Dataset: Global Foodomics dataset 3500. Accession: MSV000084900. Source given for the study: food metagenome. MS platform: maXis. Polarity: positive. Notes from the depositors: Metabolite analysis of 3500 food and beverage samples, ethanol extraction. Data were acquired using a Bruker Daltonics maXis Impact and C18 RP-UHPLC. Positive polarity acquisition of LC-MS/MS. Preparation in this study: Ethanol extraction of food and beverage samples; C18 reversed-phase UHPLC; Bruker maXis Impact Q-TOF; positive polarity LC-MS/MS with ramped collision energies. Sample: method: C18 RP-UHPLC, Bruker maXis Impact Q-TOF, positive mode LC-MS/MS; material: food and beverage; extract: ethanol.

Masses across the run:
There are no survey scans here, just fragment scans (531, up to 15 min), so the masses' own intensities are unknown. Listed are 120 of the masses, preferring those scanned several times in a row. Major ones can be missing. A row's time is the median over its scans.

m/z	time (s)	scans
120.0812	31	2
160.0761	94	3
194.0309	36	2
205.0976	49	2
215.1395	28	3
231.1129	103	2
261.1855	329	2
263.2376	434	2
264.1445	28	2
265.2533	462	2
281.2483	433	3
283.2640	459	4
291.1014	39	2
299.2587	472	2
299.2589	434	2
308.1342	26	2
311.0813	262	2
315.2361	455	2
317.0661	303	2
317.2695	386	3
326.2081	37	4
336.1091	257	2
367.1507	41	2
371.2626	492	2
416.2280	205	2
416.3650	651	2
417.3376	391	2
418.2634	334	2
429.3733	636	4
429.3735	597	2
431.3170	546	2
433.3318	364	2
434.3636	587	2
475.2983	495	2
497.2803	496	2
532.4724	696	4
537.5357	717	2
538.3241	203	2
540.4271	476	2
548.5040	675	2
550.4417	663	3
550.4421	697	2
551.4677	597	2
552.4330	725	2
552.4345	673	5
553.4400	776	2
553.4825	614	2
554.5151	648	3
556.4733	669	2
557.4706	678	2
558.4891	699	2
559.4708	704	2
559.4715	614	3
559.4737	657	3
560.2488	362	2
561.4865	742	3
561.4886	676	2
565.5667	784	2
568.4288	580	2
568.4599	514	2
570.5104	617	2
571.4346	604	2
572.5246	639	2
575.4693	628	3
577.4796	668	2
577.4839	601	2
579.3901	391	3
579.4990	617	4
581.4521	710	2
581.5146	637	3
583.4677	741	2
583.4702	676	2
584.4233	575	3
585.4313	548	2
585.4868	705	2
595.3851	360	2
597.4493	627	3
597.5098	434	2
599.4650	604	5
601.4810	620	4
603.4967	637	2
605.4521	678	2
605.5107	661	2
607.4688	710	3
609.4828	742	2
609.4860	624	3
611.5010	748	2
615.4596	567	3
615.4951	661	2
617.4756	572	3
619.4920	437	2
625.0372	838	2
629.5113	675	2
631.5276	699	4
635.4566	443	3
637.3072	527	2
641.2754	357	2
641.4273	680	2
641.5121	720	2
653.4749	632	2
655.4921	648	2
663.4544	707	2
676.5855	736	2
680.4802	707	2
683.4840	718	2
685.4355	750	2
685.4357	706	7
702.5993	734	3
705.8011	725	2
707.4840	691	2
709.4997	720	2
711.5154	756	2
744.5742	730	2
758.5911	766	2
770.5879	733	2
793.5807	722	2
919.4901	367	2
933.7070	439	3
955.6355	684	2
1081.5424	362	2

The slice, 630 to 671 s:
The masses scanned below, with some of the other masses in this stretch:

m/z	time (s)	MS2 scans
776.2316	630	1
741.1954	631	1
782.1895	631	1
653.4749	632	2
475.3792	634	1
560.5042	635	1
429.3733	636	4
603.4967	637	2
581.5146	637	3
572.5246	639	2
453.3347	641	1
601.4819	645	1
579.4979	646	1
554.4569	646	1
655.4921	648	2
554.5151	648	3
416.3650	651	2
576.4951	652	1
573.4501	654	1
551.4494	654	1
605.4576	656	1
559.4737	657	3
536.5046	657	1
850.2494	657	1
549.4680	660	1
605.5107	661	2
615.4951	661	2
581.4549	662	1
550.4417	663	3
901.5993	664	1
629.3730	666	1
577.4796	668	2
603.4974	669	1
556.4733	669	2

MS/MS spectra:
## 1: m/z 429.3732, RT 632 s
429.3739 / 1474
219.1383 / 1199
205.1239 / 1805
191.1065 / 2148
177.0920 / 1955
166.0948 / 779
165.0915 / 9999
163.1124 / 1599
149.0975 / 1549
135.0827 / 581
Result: C29H49O2+; most likely C29H48O2 as [M+H]+. No structure assigned. Estimated probability 0.72.

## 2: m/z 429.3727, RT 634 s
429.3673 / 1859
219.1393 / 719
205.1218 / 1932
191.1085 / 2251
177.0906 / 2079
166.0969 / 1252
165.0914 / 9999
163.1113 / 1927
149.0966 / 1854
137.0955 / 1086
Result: Composition C29H49O2+; not identified further. This scan alone may not settle the call. Estimated probability 0.94.

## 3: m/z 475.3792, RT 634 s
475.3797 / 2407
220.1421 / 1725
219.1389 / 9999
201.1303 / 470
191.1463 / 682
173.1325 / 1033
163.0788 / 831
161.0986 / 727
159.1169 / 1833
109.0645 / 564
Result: Composition C30H51O4+; not identified further. Estimated probability 0.96.

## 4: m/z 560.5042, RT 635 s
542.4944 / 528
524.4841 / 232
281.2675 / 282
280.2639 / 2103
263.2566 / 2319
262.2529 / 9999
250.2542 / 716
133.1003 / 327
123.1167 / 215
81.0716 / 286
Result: Fragment formulas: 542.4944 C36H64NO2+, 280.2639 C18H34NO+, 250.2542 C17H32N+. Composition C36H66NO3+; not identified further.

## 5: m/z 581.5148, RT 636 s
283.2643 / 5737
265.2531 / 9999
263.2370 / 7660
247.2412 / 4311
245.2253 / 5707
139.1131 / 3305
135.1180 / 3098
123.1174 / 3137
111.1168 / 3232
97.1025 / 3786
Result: Tentatively 12-[(Z,12R)-12-hydroxyoctadec-9-enoyl]oxyoctadecanoic acid, CCCCCCC(O)CC=CCCCCCCCC(=O)OC(CCCCCC)CCCCCCCCCCC(=O)O or a related isomer (C36H68O5, [M+H]+). This scan alone may not settle the call. Estimated probability 0.51.
Chance of each structure for C36H68O5 [M+H]+: 12-[(Z,12R)-12-hydroxyoctadec-9-enoyl]oxyoctadecanoic acid, CCCCCCC(O)CC=CCCCCCCCC(=O)OC(CCCCCC)CCCCCCCCCCC(=O)O 0.22; not listed 0.78

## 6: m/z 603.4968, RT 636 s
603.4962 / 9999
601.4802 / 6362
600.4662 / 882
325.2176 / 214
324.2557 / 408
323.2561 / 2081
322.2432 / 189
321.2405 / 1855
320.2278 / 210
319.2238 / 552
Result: Appears at about the same time as scan 5, and together they fit one molecule, C36H68O5, as [M+H]+ there and [M+Na]+ here. That would make the ion C36H68NaO5+.

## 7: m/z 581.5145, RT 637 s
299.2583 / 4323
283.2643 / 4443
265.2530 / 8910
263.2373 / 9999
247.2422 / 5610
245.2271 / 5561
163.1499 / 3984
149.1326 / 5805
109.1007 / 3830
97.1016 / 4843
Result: Tentatively 12-[(Z,12R)-12-hydroxyoctadec-9-enoyl]oxyoctadecanoic acid, CCCCCCC(O)CC=CCCCCCCCC(=O)OC(CCCCCC)CCCCCCCCCCC(=O)O or a related isomer (C36H68O5, [M+H]+). Estimated probability 0.51. Class: Fatty Acyls.
Chance of each structure for C36H68O5 [M+H]+: 12-[(Z,12R)-12-hydroxyoctadec-9-enoyl]oxyoctadecanoic acid, CCCCCCC(O)CC=CCCCCCCCC(=O)OC(CCCCCC)CCCCCCCCCCC(=O)O 0.23; not listed 0.77

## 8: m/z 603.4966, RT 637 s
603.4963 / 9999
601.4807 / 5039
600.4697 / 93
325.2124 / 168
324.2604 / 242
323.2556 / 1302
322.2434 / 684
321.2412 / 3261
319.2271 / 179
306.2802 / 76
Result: Elutes with scan 5, and together they fit one molecule, C36H68O5, as [M+H]+ there and [M+Na]+ here. That would make the ion C36H68NaO5+.

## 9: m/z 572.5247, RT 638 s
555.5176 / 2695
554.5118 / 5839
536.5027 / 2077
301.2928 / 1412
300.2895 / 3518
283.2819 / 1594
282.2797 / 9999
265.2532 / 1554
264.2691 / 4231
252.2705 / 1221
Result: Tentative composition C34H70NO5+. This spectrum alone may not be enough to confirm it.

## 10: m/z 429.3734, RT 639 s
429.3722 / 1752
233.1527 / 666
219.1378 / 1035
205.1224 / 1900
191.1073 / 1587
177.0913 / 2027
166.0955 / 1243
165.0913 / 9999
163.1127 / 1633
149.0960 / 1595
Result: C29H49O2+; most likely C29H48O2 as [M+H]+. No structure assigned. Estimated probability 0.73.

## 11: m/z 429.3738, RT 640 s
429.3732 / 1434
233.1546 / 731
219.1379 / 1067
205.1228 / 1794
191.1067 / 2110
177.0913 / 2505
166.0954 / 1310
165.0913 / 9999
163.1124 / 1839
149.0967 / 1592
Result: Fragment formulas: 177.0913 C11H13O2+, 165.0913 C10H13O2+. C29H49O2+; most likely C29H48O2 as [M+H]+. No structure assigned. Estimated probability 0.72. Class: Prenol lipids.

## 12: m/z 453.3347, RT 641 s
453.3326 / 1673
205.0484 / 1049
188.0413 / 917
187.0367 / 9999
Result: Tentative composition C28H46NaO3+. Estimated probability 0.58.
Chance of each structure for C28H46O3 [M+Na]+: Cc1c(O)cc2c(c1C=O)OC(C)(CCCC(C)CCCC(C)CCCC(C)C)CC2 0.11; Cc1cc(O)c(C=O)c2c1OC(C)(CCCC(C)CCCC(C)CCCC(C)C)CC2 0.10; CC(=O)c1c(O)ccc2c1OC(C)(CCCC(C)CCCC(C)CCCC(C)C)CC2 0.06; CC(=O)c1cc2c(cc1O)OC(C)(CCCC(C)CCCC(C)CCCC(C)C)CC2 0.04; not listed 0.69

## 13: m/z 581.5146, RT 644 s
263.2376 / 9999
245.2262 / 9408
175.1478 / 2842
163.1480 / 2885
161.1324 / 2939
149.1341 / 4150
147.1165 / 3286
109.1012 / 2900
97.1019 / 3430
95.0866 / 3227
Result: Tentative composition C36H69O5+. Estimated probability 0.72.

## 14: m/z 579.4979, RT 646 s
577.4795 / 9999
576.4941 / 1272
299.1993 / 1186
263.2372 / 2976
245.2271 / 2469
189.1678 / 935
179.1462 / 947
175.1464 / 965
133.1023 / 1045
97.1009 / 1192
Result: Fragments with one fitting formula: 133.1023 C10H13+, 97.1009 C7H13+. No formula scored well. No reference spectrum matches.

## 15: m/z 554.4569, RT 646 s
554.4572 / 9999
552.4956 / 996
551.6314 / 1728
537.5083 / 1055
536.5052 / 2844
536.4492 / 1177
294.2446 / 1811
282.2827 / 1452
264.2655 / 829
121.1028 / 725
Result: No formula scored well. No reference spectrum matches.

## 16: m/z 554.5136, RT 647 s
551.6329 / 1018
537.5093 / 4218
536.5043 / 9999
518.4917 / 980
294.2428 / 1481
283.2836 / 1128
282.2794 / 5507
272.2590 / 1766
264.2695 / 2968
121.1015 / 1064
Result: Fragment formulas: 536.5043 C34H66NO3+, 294.2428 C18H32NO2+, 282.2794 C18H36NO+, 272.2590 C16H34NO2+, 264.2695 C18H34N+, 121.1015 C9H13+. C34H68NO4+; most likely C34H67NO4 as [M+H]+. No structure assigned. Estimated probability 0.97.

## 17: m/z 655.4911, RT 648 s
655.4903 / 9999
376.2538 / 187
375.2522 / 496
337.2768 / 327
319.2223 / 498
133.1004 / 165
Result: Tentative composition C39H68NaO6+. This scan alone may not settle the call.

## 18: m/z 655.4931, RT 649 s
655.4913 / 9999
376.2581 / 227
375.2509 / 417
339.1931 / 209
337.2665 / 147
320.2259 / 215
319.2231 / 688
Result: Tentative composition C39H68NaO6+. This scan alone may not settle the call.

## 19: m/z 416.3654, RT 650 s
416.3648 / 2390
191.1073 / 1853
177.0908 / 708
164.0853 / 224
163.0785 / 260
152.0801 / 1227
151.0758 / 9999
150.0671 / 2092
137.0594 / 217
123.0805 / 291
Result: Ranked ion formulas (unconfirmed): C24H51NO2P+ 0.10. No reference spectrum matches.

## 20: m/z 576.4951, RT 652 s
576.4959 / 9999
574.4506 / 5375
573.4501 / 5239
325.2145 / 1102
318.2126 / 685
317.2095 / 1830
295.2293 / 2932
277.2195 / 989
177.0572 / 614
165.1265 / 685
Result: Appears at about the same time as scan 16, and together they fit one molecule, C34H67NO4, as [M+H]+ there and [M+Na]+ here. The ion is then C34H67NNaO4+.

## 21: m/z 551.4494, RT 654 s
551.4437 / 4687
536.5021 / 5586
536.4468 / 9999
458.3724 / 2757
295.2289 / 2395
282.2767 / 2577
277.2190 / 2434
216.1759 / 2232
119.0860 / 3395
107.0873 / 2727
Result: Fragments with one fitting formula: 119.0860 C9H11+. No formula scored well. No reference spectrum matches.

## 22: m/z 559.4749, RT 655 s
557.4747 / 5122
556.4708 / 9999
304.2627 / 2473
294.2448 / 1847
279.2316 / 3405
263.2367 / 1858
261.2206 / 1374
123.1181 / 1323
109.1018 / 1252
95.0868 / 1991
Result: Tentative composition C36H63O4+. This scan alone may not settle the call.

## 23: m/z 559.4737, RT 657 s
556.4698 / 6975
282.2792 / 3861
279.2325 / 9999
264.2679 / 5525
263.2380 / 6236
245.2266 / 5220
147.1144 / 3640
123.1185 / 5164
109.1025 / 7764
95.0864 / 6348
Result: Fragments with one fitting formula: 95.0864 C7H11+. No formula scored well. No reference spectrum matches.

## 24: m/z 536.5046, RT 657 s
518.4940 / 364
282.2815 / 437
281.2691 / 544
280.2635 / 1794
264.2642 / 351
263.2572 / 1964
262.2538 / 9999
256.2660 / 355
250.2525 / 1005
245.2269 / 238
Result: A weak lead: Cer 34:2;O2, C34H65NO3, [M+H]+. Estimated probability 0.54.

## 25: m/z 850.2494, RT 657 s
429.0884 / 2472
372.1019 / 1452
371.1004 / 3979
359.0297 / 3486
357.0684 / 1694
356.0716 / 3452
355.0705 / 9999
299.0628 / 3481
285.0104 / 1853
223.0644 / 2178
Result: Reads as siloxane background ion. Estimated probability 0.95.

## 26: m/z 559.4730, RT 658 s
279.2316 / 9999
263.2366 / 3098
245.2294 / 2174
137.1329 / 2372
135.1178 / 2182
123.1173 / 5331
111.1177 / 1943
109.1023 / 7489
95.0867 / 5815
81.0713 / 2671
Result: Fragment formulas: 137.1329 C10H17+, 135.1178 C10H15+, 123.1173 C9H15+, 111.1177 C8H15+, 109.1023 C8H13+, 95.0867 C7H11+. Composition C36H63O4+; not identified further. Estimated probability 0.91. Class: Fatty Acyls.

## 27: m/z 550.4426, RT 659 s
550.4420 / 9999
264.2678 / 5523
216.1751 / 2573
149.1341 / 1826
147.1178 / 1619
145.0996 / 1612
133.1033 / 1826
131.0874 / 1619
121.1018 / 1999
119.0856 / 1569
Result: Fragments with one fitting formula: 147.1178 C11H15+, 121.1018 C9H13+, 119.0856 C9H11+. No formula scored well. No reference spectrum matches.

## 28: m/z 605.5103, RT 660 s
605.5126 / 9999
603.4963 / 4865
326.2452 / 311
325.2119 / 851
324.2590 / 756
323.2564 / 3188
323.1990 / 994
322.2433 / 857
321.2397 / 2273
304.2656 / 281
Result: Ranked ion formulas (unconfirmed): C33H69N2O7+ 0.12. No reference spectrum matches.

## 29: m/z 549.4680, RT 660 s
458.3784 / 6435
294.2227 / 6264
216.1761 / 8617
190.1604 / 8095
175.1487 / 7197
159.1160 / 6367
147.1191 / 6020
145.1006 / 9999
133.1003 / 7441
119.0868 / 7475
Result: Tentative composition C38H61O2+. Much of the strong signal is not assigned to this ion.

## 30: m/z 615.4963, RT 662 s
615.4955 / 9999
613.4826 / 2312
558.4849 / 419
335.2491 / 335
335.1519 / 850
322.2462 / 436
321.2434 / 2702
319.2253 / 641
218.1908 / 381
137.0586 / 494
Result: Tentative composition C37H68NaO5+. This ion alone may not settle the call.

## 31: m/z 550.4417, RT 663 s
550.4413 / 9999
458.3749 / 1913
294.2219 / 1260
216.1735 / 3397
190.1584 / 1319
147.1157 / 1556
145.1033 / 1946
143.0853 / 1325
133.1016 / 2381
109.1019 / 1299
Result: Fragments with one fitting formula: 133.1016 C10H13+, 109.1019 C8H13+. No formula scored well. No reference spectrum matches.

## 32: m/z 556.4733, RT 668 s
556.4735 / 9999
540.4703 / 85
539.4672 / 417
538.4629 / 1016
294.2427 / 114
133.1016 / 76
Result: Composition C36H62NO3+; not identified further. Estimated probability 0.97.

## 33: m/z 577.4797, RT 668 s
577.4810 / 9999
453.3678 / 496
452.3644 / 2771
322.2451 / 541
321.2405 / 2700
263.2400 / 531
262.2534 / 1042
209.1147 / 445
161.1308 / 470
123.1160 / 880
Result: Ranked ion formulas (unconfirmed): C31H65N2O7+ 0.11. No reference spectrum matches.

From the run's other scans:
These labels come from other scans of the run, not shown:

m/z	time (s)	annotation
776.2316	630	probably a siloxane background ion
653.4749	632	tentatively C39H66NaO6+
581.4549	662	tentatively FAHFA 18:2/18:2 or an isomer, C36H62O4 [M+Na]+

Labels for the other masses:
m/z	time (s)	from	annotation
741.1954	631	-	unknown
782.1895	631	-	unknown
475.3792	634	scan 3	C30H51O4+
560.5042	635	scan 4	probably C36H66NO3+
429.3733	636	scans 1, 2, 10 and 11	probably C29H48O2 [M+H]+
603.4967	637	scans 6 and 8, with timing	probably [M+Na]+ of the molecule that gives 581.5146 (C36H68O5)
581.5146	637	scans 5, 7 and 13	tentatively 12-[(Z,12R)-12-hydroxyoctadec-9-enoyl]oxyoctadecanoic acid or an isomer, C36H68O5 [M+H]+
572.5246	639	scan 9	tentatively C34H70NO5+
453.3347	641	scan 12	tentatively C28H46NaO3+
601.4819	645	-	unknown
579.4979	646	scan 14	unknown
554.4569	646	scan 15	unknown
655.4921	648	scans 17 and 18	tentatively C39H68NaO6+
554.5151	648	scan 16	probably C34H67NO4 [M+H]+
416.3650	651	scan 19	unknown
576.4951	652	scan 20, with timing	probably [M+Na]+ of the molecule that gives 554.5151 (C34H67NO4)
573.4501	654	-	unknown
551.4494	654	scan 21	unknown
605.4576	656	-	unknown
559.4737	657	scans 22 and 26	tentatively C36H63O4+
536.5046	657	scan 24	tentatively Cer 34:2;O2, C34H65NO3 [M+H]+
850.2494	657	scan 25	probably a siloxane background ion
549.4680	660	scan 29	tentatively C38H61O2+ (the spectrum may be mixed)
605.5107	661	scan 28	unknown
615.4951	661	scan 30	tentatively C37H68NaO5+
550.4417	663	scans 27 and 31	unknown
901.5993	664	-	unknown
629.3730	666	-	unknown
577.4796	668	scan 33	unknown
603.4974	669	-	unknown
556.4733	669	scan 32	C36H62NO3+

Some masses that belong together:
- At 637 s, 2 masses probably come from one molecule, tentatively 12-[(Z,12R)-12-hydroxyoctadec-9-enoyl]oxyoctadecanoic acid or an isomer (C36H68O5): 581.5146 [M+H]+ and 603.4967 [M+Na]+.
- At 648 s, 2 masses probably come from one molecule, C34H67NO4: 554.5151 [M+H]+ and 576.4951 [M+Na]+.